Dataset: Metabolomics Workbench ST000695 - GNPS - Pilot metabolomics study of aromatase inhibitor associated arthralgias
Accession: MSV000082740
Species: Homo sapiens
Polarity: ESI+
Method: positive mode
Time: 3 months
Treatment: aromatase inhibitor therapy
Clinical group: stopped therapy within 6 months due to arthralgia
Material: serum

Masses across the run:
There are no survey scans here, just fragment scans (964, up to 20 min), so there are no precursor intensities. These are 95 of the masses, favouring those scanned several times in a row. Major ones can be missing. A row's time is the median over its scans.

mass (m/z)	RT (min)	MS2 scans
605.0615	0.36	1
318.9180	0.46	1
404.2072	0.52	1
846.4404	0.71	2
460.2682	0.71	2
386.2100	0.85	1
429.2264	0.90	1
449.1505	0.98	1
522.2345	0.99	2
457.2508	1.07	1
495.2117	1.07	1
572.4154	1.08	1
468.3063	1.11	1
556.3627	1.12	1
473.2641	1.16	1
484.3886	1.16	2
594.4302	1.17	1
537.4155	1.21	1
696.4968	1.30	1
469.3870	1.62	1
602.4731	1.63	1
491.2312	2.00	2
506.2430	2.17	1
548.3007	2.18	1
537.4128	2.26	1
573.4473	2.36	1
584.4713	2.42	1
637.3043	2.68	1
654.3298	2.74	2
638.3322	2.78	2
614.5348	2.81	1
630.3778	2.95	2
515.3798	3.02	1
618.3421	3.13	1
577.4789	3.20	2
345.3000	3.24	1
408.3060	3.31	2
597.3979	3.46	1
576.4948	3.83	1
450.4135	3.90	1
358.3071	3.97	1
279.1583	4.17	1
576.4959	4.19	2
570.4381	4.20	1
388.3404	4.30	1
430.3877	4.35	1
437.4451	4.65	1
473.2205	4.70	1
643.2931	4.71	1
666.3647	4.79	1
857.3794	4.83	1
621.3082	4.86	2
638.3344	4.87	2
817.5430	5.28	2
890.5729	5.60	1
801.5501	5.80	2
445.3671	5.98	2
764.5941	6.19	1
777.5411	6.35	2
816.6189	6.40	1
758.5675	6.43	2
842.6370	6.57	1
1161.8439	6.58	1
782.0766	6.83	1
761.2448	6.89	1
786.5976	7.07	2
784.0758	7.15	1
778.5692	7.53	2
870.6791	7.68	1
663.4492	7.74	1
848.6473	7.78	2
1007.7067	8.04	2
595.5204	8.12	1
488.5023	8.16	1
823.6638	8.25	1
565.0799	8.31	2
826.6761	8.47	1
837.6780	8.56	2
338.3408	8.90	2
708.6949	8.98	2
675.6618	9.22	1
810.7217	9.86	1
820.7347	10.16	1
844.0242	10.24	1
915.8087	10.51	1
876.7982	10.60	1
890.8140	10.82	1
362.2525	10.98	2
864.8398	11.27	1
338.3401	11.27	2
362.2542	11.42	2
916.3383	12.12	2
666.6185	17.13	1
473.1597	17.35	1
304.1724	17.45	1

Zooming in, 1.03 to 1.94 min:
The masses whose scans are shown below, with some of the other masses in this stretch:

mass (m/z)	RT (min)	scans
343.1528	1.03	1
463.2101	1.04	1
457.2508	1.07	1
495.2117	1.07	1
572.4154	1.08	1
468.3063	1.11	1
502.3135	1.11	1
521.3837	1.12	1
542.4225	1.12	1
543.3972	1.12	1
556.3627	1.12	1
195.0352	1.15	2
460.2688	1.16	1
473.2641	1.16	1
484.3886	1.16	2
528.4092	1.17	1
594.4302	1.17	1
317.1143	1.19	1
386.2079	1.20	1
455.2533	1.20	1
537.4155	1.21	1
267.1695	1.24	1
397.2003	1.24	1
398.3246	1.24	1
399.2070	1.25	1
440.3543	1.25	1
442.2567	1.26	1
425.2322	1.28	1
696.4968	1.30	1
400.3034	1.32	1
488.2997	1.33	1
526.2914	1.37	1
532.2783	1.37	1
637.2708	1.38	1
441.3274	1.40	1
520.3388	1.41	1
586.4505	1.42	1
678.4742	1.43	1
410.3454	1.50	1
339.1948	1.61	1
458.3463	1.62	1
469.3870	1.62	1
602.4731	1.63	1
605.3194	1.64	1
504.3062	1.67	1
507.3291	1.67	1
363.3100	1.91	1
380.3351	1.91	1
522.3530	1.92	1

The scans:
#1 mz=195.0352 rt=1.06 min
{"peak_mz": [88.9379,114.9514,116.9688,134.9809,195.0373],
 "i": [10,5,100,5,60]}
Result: Likely inorganic or metal-containing ion. (p = 0.80)

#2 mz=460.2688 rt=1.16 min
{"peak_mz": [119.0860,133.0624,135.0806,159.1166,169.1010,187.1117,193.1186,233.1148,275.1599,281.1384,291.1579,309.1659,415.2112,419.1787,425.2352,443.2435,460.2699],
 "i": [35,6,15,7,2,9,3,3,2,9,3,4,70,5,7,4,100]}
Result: Tentative composition C26H38NO6+. (p = 0.59).
Annotated peaks:
119.0860 = C9H11+
135.0806 = C9H11O+
159.1166 = C12H15+
187.1117 = C13H15O+
281.1384 = C15H21O5+
291.1579 = C17H23O4+
415.2112 = C24H31O6+ (C2H7N lost)
425.2352 = C26H33O5+ (H2O + NH3 lost)
443.2435 = C26H35O6+ (NH3 lost)
460.2699 = C26H38NO6+ (precursor)

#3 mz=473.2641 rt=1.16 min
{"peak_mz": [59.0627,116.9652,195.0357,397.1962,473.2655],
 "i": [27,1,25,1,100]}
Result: Tentative composition C22H43NaO7P+. This ion alone may not settle the call.

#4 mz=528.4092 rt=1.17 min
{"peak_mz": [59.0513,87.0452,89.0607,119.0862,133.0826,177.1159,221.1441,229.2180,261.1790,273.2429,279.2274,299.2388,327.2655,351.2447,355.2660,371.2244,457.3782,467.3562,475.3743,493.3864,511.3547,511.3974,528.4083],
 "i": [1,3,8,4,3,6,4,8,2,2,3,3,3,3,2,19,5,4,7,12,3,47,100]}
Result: Composition C26H58NO9+; not identified further. A better scan would help confirm this.

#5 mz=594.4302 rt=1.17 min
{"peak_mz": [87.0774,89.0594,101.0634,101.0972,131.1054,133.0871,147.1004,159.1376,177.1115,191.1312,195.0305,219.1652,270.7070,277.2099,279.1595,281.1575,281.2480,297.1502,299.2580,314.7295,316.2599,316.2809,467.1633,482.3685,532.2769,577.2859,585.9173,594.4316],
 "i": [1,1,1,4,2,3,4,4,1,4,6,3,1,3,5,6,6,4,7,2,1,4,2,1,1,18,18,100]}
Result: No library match. Formula: undetermined. By mass alone: 133.0871 C6H13O3+, 101.0972 C6H13O+.

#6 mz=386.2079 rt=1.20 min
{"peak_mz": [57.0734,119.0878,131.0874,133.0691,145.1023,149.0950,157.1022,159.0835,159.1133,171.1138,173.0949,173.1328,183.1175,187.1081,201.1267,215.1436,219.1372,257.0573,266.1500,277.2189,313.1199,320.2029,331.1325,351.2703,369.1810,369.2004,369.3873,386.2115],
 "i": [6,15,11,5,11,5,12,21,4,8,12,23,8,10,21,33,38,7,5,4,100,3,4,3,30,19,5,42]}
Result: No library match. Ranked ion formulas (unconfirmed): C21H28N3O4+ 0.15. By mass alone: 173.1328 C13H17+, 157.1022 C12H13+, 145.1023 C11H13+.

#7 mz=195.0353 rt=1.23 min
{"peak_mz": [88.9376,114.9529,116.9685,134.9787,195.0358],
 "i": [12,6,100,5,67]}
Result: Likely inorganic or metal-containing ion. (p = 0.80)

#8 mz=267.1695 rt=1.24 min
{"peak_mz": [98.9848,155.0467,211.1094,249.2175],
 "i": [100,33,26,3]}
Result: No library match. Ranked ion formulas (unconfirmed): C14H28KO2+ 0.19. Neutral losses: C4H8 to 211.1094.

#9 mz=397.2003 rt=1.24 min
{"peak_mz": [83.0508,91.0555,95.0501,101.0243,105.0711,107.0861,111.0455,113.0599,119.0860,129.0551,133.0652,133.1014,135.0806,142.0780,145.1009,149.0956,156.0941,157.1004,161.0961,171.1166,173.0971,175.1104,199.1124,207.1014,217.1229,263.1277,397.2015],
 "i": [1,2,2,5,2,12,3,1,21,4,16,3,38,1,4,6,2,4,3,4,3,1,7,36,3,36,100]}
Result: Tentative composition C24H29O5+. (p = 0.58).
Chance of each structure for C24H30O6 [M+H-H2O]+:
Dimethyldibenzylidene sorbitol, Cc1ccc(C2OC3COC(c4ccc(C)c(C)c4)OC3C(C(O)CO)O2)cc1C, p=10%
Cc1cc(C)cc(C2OC3COC(c4cc(C)cc(C)c4)OC3C(C(O)CO)O2)c1, p=3%
other, p=87%
Annotated peaks:
91.0555 = C7H7+
95.0501 = C6H7O+
101.0243 = C4H5O3+
105.0711 = C8H9+
107.0861 = C8H11+
119.0860 = C9H11+
129.0551 = C6H9O3+
133.0652 = C9H9O+
133.1014 = C10H13+
135.0806 = C9H11O+
145.1009 = C11H13+
149.0956 = C10H13O+
161.0961 = C11H13O+
171.1166 = C13H15+
173.0971 = C12H13O+
199.1124 = C14H15O+
207.1014 = C12H15O3+
217.1229 = C14H17O2+
263.1277 = C15H19O4+
397.2015 = C24H29O5+ (precursor)

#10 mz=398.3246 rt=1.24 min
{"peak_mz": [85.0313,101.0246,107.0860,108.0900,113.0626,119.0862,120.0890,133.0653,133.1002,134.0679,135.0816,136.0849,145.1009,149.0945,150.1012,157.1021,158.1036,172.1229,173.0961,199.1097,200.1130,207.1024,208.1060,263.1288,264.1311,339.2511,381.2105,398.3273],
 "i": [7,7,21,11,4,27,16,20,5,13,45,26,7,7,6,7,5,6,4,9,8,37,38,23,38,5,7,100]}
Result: Tentative composition C23H44NO4+.

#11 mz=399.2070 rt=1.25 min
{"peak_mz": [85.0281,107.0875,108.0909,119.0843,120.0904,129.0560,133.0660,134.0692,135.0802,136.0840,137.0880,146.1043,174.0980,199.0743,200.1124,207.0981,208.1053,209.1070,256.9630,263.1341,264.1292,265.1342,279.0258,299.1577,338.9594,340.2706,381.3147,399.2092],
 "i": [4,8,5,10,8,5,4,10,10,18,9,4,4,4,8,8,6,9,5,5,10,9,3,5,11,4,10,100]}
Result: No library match. Formula: undetermined. By mass alone: 85.0281 C4H5O2+.

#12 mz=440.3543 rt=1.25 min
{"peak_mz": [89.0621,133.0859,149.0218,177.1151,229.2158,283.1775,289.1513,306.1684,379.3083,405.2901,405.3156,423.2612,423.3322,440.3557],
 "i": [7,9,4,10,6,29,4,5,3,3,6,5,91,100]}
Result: Tentatively CCCCCCCCCCOCCOCCOCCOCCOCCOCCO or a related isomer (C22H46O7, [M+NH4]+). (p = 0.59). Likely class: Organooxygen compounds.
Annotated peaks:
133.0859 = C6H13O3+
177.1151 = C11H15NO+•
229.2158 = C14H29O2+
283.1775 = C12H27O7+
423.3322 = C22H47O7+ (NH3 lost)
440.3557 = C22H50NO7+ (precursor)

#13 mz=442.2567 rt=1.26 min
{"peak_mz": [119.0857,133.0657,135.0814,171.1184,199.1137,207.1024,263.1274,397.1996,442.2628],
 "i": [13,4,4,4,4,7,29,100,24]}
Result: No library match. Ranked ion formulas (unconfirmed): C26H36NO5+ 0.74. Assuming C26H36NO5+: assigned product ions: 397.1996 C24H29O5+, 263.1274 C15H19O4+, 207.1024 C12H15O3+, 199.1137 C14H15O+, 171.1184 C13H15+, 135.0814 C9H11O+, 119.0857 C9H11+. Neutral losses: C2H7N to 397.1996.

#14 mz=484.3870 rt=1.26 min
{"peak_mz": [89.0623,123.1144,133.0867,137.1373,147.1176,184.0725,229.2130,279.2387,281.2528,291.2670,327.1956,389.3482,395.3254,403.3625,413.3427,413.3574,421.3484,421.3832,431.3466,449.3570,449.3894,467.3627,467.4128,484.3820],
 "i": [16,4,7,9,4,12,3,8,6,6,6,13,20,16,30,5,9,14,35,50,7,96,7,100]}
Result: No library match. Formula: undetermined. Neutral losses: NH3 to 467.3627. By mass alone: 133.0867 C6H13O3+.

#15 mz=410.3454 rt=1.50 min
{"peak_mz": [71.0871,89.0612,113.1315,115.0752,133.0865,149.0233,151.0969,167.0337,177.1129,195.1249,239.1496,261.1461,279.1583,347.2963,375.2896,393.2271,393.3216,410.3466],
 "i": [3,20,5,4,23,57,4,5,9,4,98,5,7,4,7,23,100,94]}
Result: Likely formula C21H44O6 ([M+NH4]+, ion C21H48NO6+). (p = 0.98). Likely class: Organooxygen compounds.
Chance of each structure for C21H44O6 [M+NH4]+:
2-[2-[2-[2-(2-undecoxyethoxy)ethoxy]ethoxy]ethoxy]ethanol, CCCCCCCCCCCOCCOCCOCCOCCOCCO, p=38%
CCCCCCC(C)CCCOCCOCCOCCOCCOCCO, p=10%
CCCCCCCC(C)CCOCCOCCOCCOCCOCCO, p=10%
CC(C)CCCCCCCCOCCOCCOCCOCCOCCO, p=4%
CCCCC(CC)CCCCOCCOCCOCCOCCOCCO, p=3%
other, p=35%
Annotated peaks:
151.0969 = C6H15O4+
239.1496 = C10H23O6+
393.3216 = C21H45O6+ (NH3 lost)
410.3466 = C21H48NO6+ (precursor)

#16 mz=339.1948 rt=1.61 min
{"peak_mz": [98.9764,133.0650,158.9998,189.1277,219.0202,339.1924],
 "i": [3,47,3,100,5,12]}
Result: Composition C22H27O3+; not identified further. (p = 0.99).
Annotated peaks:
133.0650 = C9H9O+
189.1277 = C13H17O+
339.1924 = C22H27O3+ (precursor)

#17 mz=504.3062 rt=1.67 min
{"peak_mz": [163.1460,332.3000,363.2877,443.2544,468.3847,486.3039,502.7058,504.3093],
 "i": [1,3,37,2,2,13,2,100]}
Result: LPE 20:3, C25H46NO7P, [M+H]+; lysophosphatidylethanolamine by its class-specific fragments. Double-bond position and branching are not determined.
Annotated peaks:
363.2877 = C23H39O3+
443.2544 = C23H40O6P+ (C2H7NO lost)
504.3093 = C25H47NO7P+ (precursor)

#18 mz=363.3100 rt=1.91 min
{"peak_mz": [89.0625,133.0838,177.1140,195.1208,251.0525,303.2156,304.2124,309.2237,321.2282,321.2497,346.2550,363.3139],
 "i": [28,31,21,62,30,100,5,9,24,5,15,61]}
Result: Tentative composition C20H43O5+. A better scan would help confirm this.

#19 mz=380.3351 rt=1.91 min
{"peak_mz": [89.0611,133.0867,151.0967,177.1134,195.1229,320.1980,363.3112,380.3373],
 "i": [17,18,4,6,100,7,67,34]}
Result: [M+NH4]+ of C20H42O5; probably 3,6,9,12-Tetraoxatetracosan-1-ol, CCCCCCCCCCCCOCCOCCOCCOCCO or a near isomer. (p = 0.79). Likely class: Organooxygen compounds.
Annotated peaks:
151.0967 = C6H15O4+
195.1229 = C8H19O5+
363.3112 = C20H43O5+ (NH3 lost)
380.3373 = C20H46NO5+ (precursor)

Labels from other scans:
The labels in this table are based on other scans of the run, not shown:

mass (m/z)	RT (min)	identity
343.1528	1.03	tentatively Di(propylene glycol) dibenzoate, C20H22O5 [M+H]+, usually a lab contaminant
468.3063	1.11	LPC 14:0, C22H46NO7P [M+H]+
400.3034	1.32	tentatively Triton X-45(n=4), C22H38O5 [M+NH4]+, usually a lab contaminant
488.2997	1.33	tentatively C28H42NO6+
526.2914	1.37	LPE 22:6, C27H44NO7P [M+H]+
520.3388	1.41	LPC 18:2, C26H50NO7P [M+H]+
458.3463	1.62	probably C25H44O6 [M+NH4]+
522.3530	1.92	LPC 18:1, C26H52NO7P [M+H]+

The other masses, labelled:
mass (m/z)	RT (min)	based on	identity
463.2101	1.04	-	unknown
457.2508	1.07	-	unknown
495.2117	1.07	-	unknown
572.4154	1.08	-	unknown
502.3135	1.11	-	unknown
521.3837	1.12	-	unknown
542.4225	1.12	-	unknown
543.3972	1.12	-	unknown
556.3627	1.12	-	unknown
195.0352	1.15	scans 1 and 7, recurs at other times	probably an inorganic or metal-containing ion (perhaps background, or a peak's tail)
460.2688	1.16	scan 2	tentatively C26H38NO6+
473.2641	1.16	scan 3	tentatively C22H43NaO7P+
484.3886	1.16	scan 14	unknown
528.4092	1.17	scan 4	probably C26H58NO9+
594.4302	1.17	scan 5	unknown
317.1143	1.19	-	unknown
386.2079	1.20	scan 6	unknown
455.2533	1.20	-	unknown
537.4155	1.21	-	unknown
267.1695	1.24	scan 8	unknown
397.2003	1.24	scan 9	tentatively C24H29O5+
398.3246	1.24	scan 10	tentatively C23H44NO4+
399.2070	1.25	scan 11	unknown
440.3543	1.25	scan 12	tentatively CCCCCCCCCCOCCOCCOCCOCCOCCOCCO or an isomer, C22H46O7 [M+NH4]+, usually a lab contaminant
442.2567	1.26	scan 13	unknown
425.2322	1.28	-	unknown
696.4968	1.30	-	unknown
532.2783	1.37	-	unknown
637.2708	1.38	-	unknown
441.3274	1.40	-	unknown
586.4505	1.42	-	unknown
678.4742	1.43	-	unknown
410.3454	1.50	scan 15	probably C21H44O6 [M+NH4]+
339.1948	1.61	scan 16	C22H27O3+
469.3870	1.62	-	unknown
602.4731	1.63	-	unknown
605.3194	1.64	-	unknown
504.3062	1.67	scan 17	LPE 20:3, C25H46NO7P [M+H]+
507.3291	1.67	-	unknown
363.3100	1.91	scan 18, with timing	probably [M+H]+ of the molecule that gives 380.3351 (likely 3,6,9,12-Tetraoxatetracosan-1-ol or an isomer), usually a lab contaminant
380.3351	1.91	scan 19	likely 3,6,9,12-Tetraoxatetracosan-1-ol or an isomer, C20H42O5 [M+NH4]+, usually a lab contaminant

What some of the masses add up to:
- At 1.91 min, 2 masses probably come from one molecule, likely 3,6,9,12-Tetraoxatetracosan-1-ol or an isomer (C20H42O5), usually a lab contaminant: 380.3351 [M+NH4]+ and 363.3100 [M+H]+.